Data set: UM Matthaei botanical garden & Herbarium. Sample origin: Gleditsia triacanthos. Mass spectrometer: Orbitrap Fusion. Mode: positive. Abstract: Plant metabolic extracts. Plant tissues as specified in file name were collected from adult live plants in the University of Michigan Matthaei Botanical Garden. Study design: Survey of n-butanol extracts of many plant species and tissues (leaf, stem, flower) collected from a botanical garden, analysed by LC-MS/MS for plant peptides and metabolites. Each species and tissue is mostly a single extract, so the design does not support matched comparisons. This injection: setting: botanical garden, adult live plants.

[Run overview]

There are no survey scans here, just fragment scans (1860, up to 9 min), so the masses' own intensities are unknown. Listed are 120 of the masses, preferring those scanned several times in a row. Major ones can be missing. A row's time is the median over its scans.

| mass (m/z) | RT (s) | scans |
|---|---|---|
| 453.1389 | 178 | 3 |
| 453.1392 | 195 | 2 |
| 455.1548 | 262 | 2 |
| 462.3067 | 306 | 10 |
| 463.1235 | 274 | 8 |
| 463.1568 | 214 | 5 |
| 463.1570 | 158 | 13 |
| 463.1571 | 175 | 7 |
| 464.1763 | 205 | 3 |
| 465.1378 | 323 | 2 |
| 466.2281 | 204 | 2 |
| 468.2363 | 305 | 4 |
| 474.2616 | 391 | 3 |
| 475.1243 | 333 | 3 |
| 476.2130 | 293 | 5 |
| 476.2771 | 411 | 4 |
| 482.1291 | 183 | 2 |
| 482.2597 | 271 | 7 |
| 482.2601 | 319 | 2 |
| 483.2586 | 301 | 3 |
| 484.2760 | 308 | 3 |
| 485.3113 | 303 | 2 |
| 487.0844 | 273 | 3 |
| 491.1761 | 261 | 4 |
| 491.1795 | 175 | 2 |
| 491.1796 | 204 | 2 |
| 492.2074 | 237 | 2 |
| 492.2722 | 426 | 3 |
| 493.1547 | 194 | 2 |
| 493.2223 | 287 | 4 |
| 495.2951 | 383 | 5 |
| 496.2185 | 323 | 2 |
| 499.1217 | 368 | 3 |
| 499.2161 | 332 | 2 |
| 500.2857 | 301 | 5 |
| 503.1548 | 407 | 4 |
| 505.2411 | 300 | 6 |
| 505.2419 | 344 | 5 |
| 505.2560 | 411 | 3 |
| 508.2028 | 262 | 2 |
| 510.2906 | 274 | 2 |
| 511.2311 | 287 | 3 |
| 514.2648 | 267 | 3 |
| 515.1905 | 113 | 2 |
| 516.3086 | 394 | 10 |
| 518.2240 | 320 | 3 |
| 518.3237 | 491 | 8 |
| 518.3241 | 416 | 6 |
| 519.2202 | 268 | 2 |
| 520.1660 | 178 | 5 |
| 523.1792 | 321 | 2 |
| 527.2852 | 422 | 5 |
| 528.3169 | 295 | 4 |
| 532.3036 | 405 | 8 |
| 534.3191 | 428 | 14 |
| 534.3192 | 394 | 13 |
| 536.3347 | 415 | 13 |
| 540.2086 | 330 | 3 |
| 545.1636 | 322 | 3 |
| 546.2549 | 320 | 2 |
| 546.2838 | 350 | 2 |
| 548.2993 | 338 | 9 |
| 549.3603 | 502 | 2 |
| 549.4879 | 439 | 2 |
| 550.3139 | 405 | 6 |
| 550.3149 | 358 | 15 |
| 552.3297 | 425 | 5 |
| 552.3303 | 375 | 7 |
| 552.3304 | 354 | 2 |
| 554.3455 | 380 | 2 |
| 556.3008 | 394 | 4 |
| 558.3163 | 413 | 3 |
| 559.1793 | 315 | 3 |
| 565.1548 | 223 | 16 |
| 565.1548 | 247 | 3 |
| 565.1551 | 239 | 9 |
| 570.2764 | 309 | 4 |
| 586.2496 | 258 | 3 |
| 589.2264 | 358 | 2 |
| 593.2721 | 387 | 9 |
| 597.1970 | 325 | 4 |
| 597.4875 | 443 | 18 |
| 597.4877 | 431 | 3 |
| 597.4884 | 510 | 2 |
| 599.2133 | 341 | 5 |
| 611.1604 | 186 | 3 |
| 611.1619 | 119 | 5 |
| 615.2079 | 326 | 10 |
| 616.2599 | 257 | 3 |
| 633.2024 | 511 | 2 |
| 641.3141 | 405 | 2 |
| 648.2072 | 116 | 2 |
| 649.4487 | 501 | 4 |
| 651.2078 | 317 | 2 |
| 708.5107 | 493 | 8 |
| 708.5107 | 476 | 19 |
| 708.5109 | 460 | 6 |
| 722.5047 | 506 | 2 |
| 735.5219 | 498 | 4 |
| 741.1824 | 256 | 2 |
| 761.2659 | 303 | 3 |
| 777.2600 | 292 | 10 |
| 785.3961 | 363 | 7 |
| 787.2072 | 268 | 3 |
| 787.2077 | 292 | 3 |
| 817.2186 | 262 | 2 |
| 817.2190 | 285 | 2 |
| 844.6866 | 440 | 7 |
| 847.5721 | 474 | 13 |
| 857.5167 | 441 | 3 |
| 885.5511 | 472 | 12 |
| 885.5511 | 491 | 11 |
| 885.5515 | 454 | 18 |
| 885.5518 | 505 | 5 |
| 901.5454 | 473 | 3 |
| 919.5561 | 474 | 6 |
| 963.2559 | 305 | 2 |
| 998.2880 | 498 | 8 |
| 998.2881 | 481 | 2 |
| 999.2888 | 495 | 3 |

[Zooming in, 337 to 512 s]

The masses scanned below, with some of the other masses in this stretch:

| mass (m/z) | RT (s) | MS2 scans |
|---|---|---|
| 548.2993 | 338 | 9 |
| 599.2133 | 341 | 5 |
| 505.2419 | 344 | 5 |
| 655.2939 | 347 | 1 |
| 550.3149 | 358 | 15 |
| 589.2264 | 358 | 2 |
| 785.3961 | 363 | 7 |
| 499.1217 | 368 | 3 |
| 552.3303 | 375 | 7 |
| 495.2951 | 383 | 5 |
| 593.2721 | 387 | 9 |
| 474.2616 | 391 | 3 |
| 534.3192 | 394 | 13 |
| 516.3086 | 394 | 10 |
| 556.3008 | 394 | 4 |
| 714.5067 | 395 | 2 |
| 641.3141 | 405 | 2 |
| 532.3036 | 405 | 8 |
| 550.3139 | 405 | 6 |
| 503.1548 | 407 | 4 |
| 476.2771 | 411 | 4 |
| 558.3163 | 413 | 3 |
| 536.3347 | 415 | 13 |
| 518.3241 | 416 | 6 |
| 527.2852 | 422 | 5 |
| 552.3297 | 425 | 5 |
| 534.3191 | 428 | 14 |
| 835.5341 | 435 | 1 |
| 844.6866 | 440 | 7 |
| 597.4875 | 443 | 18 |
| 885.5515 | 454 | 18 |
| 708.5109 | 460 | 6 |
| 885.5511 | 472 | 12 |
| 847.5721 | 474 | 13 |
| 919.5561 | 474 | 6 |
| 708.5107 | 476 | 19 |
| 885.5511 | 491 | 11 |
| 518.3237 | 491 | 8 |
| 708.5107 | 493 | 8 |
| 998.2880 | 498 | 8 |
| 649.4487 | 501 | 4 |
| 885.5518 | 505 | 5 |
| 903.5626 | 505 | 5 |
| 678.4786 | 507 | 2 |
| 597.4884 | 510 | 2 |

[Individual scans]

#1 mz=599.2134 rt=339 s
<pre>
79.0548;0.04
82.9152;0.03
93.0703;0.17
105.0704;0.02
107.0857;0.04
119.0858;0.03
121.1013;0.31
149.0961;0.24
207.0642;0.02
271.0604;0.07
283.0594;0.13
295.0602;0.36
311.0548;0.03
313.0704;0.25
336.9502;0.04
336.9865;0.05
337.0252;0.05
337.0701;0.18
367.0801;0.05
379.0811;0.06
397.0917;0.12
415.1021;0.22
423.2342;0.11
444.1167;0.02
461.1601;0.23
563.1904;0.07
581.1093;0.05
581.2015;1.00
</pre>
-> Ion C31H35O12+, likely [M+H]+ of C31H34O12; structure open. Estimated probability 0.97.
Peak formulas, by exact mass:
93.0703 C7H9+
121.1013 C9H13+
149.0961 C10H13O+
271.0604 C15H11O5+
283.0594 C16H11O5+
295.0602 C17H11O5+
313.0704 C17H13O6+
337.0701 C19H13O6+
367.0801 C20H15O7+
379.0811 C21H15O7+
397.0917 C21H17O8+
415.1021 C21H19O9+
461.1601 C27H25O7+
563.1904 C31H31O10+ (2 H2O lost)
581.2015 C31H33O11+ (H2O lost)

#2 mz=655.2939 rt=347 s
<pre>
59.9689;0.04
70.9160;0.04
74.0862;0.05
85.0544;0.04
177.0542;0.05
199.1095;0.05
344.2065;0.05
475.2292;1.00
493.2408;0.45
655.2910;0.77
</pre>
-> Precursor loses C6H10O5 to 493.2408, C6H12O6 to 475.2292. Formula: undetermined. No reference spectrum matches.

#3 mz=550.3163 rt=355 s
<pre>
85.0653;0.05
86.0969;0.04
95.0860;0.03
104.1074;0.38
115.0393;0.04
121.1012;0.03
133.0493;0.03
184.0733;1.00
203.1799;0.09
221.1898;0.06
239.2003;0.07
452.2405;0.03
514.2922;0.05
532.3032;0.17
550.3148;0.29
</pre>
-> Ion formula C26H49NO9P+; adduct and structure open. Estimated probability 0.93.
Peak formulas, by exact mass:
85.0653 C5H9O+
104.1074 C5H14NO+
184.0733 C5H15NO4P+
203.1799 C15H23+
221.1898 C15H25O+
239.2003 C15H27O2+
514.2922 C26H45NO7P+ (2 H2O lost)
532.3032 C26H47NO8P+ (H2O lost)
550.3148 precursor

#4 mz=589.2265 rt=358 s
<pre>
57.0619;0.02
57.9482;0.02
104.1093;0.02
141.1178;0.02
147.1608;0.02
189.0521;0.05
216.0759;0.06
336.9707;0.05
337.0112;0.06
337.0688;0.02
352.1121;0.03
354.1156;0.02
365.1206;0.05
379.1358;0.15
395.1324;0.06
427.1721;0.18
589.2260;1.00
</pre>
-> Ion C28H38NaO12+, likely [M+Na]+ of C28H38O12; structure open. Estimated probability 0.95.
Peak formulas, by exact mass:
189.0521 C9H10NaO3+
216.0759 C11H13NaO3+•
337.0688 C17H14NaO6+
352.1121 C15H21NaO8+•
365.1206 C16H22NaO8+
379.1358 C17H24NaO8+
427.1721 C22H28NaO7+
589.2260 precursor

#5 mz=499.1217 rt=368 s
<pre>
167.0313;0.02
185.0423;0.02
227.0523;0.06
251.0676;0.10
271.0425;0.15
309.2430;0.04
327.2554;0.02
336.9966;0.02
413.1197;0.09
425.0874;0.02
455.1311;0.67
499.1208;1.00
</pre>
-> Ion C23H24NaO11+, likely [M+Na]+ of C23H24O11; structure open. Estimated probability 0.99.
Ranked candidates for C23H24O11 [M+Na]+:
O=C(O)CC(=O)OCC1OC(Oc2ccccc2COC(=O)c2ccccc2)C(O)C(O)C1O (in silico) (0.20)
not listed (0.80)
Peak formulas, by exact mass:
227.0523 C8H12NaO6+
251.0676 C14H12NaO3+
271.0425 C9H12NaO8+
413.1197 C20H22NaO8+ (C3H2O3 lost)
455.1311 C22H24NaO9+ (CO2 lost)
499.1208 precursor

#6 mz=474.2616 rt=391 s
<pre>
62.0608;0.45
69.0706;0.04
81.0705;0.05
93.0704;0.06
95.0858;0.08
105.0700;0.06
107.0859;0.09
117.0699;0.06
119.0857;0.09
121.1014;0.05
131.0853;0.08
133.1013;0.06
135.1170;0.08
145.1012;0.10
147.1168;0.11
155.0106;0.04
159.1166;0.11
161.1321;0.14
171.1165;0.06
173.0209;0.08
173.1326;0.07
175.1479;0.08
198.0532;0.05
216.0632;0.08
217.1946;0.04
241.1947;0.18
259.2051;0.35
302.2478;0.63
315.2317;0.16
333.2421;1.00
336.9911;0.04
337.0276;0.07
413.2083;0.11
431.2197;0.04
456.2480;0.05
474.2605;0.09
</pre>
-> lysophosphatidylethanolamine; LPE 18:4; C23H40NO7P; [M+H]+.
Peak formulas, by exact mass:
62.0608 C2H8NO+
81.0705 C6H9+
93.0704 C7H9+
95.0858 C7H11+
105.0700 C8H9+
107.0859 C8H11+
117.0699 C9H9+
119.0857 C9H11+
121.1014 C9H13+
131.0853 C10H11+
133.1013 C10H13+
135.1170 C10H15+
145.1012 C11H13+
147.1168 C11H15+
155.0106 C3H8O5P+
159.1166 C12H15+
161.1321 C12H17+
171.1165 C13H15+
173.0209 C3H10O6P+
173.1326 C13H17+
175.1479 C13H19+
198.0532 C5H13NO5P+
216.0632 C5H15NO6P+
217.1946 C16H25+
241.1947 C18H25+
259.2051 C18H27O+
302.2478 C20H32NO+
315.2317 C21H31O2+
333.2421 C21H33O3+
413.2083 C21H34O6P+ (C2H7NO lost)
431.2197 C21H36O7P+ (C2H5N lost)
474.2605 precursor

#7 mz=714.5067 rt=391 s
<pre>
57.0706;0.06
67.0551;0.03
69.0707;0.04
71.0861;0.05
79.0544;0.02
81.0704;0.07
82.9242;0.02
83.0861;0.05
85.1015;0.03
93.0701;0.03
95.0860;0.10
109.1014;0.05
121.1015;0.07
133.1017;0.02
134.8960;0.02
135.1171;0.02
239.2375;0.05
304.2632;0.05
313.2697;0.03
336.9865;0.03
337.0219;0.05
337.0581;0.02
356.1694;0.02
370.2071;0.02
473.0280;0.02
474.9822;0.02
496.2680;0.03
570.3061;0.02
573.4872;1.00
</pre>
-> Level 3: PE 34:3 | C39H72NO8P | [M+H]+.
Peak formulas, by exact mass:
57.0706 C4H9+
71.0861 C5H11+
81.0704 C6H9+
83.0861 C6H11+
95.0860 C7H11+
109.1014 C8H13+
121.1015 C9H13+
239.2375 C16H31O+
304.2632 C20H34NO+
573.4872 C37H65O4+

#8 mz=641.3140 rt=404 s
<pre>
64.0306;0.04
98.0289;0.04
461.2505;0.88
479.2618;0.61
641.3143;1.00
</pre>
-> Ion formula C30H50NaO13+; adduct and structure open. Estimated probability 0.91.
Peak formulas, by exact mass:
461.2505 C24H38NaO7+
479.2618 C24H40NaO8+
641.3143 precursor

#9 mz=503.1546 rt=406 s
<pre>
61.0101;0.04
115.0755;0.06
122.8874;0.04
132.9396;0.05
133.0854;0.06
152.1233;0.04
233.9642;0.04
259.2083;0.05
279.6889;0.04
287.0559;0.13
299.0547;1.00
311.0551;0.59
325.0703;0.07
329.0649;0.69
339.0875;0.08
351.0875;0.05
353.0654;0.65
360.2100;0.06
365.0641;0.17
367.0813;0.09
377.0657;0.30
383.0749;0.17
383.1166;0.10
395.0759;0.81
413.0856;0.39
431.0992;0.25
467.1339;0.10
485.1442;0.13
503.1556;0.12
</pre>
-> Ion formula C25H27O11+; adduct and structure open. Estimated probability 0.98.
Peak formulas, by exact mass:
115.0755 C6H11O2+
133.0854 C6H13O3+
287.0559 C15H11O6+
299.0547 C16H11O6+
311.0551 C17H11O6+
325.0703 C18H13O6+
329.0649 C17H13O7+
339.0875 C19H15O6+
351.0875 C20H15O6+
353.0654 C19H13O7+
367.0813 C20H15O7+
413.0856 C21H17O9+ (C4H10O2 lost)
431.0992 C21H19O10+ (C4H8O lost)
467.1339 C25H23O9+ (2 H2O lost)
485.1442 C25H25O10+ (H2O lost)
503.1556 precursor

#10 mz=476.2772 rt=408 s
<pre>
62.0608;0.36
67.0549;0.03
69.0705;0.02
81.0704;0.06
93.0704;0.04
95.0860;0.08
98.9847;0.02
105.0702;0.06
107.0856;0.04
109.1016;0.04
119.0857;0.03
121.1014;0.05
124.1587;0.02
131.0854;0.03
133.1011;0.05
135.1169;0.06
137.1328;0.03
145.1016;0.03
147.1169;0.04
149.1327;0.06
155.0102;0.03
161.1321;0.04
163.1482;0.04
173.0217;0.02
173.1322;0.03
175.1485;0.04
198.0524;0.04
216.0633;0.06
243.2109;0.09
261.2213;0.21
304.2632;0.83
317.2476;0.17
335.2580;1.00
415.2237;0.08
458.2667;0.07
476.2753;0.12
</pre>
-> lysophosphatidylethanolamine; LPE 18:3; C23H42NO7P; [M+H]+.
Peak formulas, by exact mass:
62.0608 C2H8NO+
81.0704 C6H9+
93.0704 C7H9+
95.0860 C7H11+
105.0702 C8H9+
107.0856 C8H11+
121.1014 C9H13+
133.1011 C10H13+
135.1169 C10H15+
149.1327 C11H17+
161.1321 C12H17+
163.1482 C12H19+
216.0633 C5H15NO6P+
243.2109 C18H27+
261.2213 C18H29O+
304.2632 C20H34NO+
317.2476 C21H33O2+
335.2580 C21H35O3+
415.2237 C21H36O6P+ (C2H7NO lost)
458.2667 C23H41NO6P+ (H2O lost)
476.2753 precursor

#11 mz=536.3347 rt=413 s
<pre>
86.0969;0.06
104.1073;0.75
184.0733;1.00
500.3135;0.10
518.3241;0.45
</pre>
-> A weak lead: LPC 18:2;O, C26H50NO8P, [M+H]+. Estimated probability 0.95.
Peak formulas, by exact mass:
86.0969 C5H12N+
104.1073 C5H14NO+
184.0733 C5H15NO4P+
500.3135 C26H47NO6P+ (2 H2O lost)
518.3241 C26H49NO7P+ (H2O lost)

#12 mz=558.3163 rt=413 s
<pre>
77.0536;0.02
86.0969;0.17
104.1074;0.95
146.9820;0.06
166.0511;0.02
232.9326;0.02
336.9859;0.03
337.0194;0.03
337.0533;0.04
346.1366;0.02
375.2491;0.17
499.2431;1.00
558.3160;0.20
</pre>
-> Appears at about the same time as scan 11, and the two masses fit one molecule, C26H50NO8P, as [M+H]+ there and [M+Na]+ here. That would make the ion C26H50NNaO8P+.
Peak formulas, by exact mass:
86.0969 C5H12N+
104.1074 C5H14NO+
146.9820 C2H5NaO4P+
499.2431 C23H41NaO8P+ (C3H9N lost)
558.3160 precursor

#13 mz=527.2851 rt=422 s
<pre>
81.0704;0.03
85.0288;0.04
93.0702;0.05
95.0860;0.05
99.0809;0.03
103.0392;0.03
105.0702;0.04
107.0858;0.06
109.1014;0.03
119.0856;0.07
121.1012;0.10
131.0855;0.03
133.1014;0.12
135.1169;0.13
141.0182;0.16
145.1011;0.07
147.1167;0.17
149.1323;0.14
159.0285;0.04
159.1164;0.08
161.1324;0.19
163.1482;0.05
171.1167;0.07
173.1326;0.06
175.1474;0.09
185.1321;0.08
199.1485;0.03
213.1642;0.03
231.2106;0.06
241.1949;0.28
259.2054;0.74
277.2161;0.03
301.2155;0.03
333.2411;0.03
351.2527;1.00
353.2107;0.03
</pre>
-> Ion formula C27H43O10+; adduct and structure open. Estimated probability 0.93.
Peak formulas, by exact mass:
93.0702 C7H9+
95.0860 C7H11+
107.0858 C8H11+
119.0856 C9H11+
121.1012 C9H13+
133.1014 C10H13+
135.1169 C10H15+
141.0182 C6H5O4+
145.1011 C11H13+
147.1167 C11H15+
149.1323 C11H17+
159.1164 C12H15+
161.1324 C12H17+
163.1482 C12H19+
171.1167 C13H15+
173.1326 C13H17+
185.1321 C14H17+
231.2106 C17H27+
241.1949 C18H25+
259.2054 C18H27O+
351.2527 C21H35O4+

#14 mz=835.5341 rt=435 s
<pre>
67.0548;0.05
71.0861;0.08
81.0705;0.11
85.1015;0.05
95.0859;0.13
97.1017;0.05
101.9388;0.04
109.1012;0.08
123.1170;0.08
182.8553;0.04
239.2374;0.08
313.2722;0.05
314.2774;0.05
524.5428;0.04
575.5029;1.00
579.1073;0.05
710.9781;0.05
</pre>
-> Ion C43H80O13P+, likely [M+H]+ of C43H79O13P; structure open. Estimated probability 0.95. Class: Glycerophospholipids.
Peak formulas, by exact mass:
67.0548 C5H7+
71.0861 C5H11+
81.0705 C6H9+
85.1015 C6H13+
95.0859 C7H11+
97.1017 C7H13+
109.1012 C8H13+
123.1170 C9H15+
239.2374 C16H31O+
575.5029 C37H67O4+

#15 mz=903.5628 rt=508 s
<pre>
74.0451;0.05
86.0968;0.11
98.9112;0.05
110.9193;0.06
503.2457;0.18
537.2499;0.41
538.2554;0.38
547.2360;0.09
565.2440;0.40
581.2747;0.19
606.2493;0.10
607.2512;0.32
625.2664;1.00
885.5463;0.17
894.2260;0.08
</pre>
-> Tentatively C=Cc1c(C)c2cc3nc(c4c5nc(cc6[nH]c(cc1[nH]2)c(C)c6CC)C(C)=C5C(=O)OC4(O)C(=O)OC)C(CCC(=O)OCC=C(C)CCCC(C)CCCC(C)CCCC(C)C)C3C or a related isomer (C55H74N4O7, [M+H]+). Estimated probability 0.61.
Peak formulas, by exact mass:
86.0968 C5H12N+
537.2499 C32H33N4O4+
538.2554 C29H36N3O7+
547.2360 C33H31N4O4+
565.2440 C33H33N4O5+
581.2747 C34H37N4O5+
606.2493 C37H36NO7+
625.2664 C35H37N4O7+

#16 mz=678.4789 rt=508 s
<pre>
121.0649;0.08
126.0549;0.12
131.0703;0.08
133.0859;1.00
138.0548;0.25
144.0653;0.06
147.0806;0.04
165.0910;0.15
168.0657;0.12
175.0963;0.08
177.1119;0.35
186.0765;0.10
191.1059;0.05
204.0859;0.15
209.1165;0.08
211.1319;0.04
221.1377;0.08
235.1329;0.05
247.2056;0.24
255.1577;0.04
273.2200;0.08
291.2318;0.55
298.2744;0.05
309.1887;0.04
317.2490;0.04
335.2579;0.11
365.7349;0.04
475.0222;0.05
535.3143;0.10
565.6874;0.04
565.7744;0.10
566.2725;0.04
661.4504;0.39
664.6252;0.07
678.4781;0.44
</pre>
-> Best ion formula, uncertain: C35H68NO11+. Estimated probability 0.83.
Peak formulas, by exact mass:
121.0649 C8H9O+
131.0703 C6H11O3+
133.0859 C6H13O3+
147.0806 C10H11O+
165.0910 C10H13O2+
168.0657 C8H10NO3+
175.0963 C8H15O4+
177.1119 C8H17O4+
186.0765 C8H12NO4+
235.1329 C14H19O3+
247.2056 C17H27O+
291.2318 C19H31O2+
298.2744 C18H36NO2+
317.2490 C21H33O2+
335.2579 C21H35O3+
535.3143 C26H47O11+
661.4504 C35H65O11+ (NH3 lost)
678.4781 precursor

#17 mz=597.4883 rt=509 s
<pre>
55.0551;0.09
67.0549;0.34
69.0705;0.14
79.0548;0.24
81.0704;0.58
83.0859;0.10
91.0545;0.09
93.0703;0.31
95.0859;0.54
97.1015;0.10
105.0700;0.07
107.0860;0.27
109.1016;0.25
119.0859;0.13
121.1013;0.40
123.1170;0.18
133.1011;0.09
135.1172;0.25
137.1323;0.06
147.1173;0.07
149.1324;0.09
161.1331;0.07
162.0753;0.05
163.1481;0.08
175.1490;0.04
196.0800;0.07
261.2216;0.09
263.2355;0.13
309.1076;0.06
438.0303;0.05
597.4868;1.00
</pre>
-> Best ion formula, uncertain: C39H65O4+.
Peak formulas, by exact mass:
55.0551 C4H7+
67.0549 C5H7+
69.0705 C5H9+
79.0548 C6H7+
81.0704 C6H9+
83.0859 C6H11+
91.0545 C7H7+
93.0703 C7H9+
95.0859 C7H11+
97.1015 C7H13+
105.0700 C8H9+
107.0860 C8H11+
109.1016 C8H13+
119.0859 C9H11+
121.1013 C9H13+
123.1170 C9H15+
133.1011 C10H13+
135.1172 C10H15+
137.1323 C10H17+
147.1173 C11H15+
149.1324 C11H17+
161.1331 C12H17+
163.1481 C12H19+
175.1490 C13H19+
261.2216 C18H29O+
597.4868 precursor

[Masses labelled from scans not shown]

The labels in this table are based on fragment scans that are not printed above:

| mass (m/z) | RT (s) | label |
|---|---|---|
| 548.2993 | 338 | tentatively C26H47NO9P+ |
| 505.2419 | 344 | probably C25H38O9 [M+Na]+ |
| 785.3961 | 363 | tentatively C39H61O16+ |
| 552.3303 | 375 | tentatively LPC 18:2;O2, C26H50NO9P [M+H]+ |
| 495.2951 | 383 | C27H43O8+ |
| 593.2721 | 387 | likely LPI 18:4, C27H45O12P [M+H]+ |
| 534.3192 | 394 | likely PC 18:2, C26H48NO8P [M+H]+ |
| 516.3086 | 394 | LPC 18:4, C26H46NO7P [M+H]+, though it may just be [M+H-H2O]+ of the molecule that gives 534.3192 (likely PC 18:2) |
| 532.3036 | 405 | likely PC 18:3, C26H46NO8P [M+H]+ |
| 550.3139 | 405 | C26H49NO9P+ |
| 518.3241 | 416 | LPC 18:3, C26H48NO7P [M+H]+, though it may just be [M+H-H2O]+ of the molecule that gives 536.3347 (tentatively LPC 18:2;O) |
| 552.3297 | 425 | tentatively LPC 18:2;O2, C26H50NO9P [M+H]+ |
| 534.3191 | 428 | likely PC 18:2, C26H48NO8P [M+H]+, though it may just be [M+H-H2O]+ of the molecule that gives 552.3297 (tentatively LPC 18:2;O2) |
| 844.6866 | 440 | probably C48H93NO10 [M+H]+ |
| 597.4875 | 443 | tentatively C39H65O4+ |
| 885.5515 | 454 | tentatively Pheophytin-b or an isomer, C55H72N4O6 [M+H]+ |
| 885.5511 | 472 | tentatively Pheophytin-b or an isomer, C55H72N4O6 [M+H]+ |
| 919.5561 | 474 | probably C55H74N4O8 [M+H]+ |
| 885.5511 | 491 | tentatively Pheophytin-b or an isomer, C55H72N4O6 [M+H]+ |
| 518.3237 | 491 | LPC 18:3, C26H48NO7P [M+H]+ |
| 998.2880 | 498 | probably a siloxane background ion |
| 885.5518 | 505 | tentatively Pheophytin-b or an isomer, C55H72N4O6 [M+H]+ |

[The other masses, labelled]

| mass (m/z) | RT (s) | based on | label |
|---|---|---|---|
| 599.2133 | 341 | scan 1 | probably C31H34O12 [M+H]+ |
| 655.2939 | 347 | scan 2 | not assigned |
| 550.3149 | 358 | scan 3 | C26H49NO9P+ |
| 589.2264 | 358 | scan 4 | probably C28H38O12 [M+Na]+ |
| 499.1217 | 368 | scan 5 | probably C23H24O11 [M+Na]+ |
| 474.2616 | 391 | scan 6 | LPE 18:4, C23H40NO7P [M+H]+ |
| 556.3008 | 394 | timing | probably [M+Na]+ of the molecule that gives 534.3192 (likely PC 18:2) |
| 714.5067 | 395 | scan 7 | PE 34:3, C39H72NO8P [M+H]+ |
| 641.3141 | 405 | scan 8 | C30H50NaO13+ |
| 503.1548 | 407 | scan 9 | C25H27O11+ |
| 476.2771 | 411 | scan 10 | LPE 18:3, C23H42NO7P [M+H]+ |
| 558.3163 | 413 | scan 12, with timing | probably [M+Na]+ of the molecule that gives 536.3347 (tentatively LPC 18:2;O) |
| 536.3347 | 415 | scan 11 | tentatively LPC 18:2;O, C26H50NO8P [M+H]+ |
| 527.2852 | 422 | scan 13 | C27H43O10+ |
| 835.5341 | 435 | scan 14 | probably C43H79O13P [M+H]+ |
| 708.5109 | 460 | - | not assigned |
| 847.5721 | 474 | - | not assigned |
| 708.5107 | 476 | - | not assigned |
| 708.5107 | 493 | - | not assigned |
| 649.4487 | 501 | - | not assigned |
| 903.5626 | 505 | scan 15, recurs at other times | tentatively C=Cc1c(C)c2cc3nc(c4c5nc(cc6[nH]c(cc1[nH]2)c(C)c6CC)C(C)=C5C(=O)OC4(O)C(=O)OC)C(CCC(=O)OCC=C(C)CCCC(C)CCCC(C)CCCC(C)C)C3C or an isomer, C55H74N4O7 [M+H]+ (perhaps background, or a peak's tail) |
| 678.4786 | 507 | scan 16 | tentatively C35H68NO11+ |
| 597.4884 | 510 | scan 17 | tentatively C39H65O4+ |

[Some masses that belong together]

- At 394 s, 2 masses probably come from one molecule, likely PC 18:2 (C26H48NO8P): 534.3192 [M+H]+ and 556.3008 [M+Na]+.
- At 415 s, 2 masses probably come from one molecule, tentatively LPC 18:2;O (C26H50NO8P): 536.3347 [M+H]+ and 558.3163 [M+Na]+.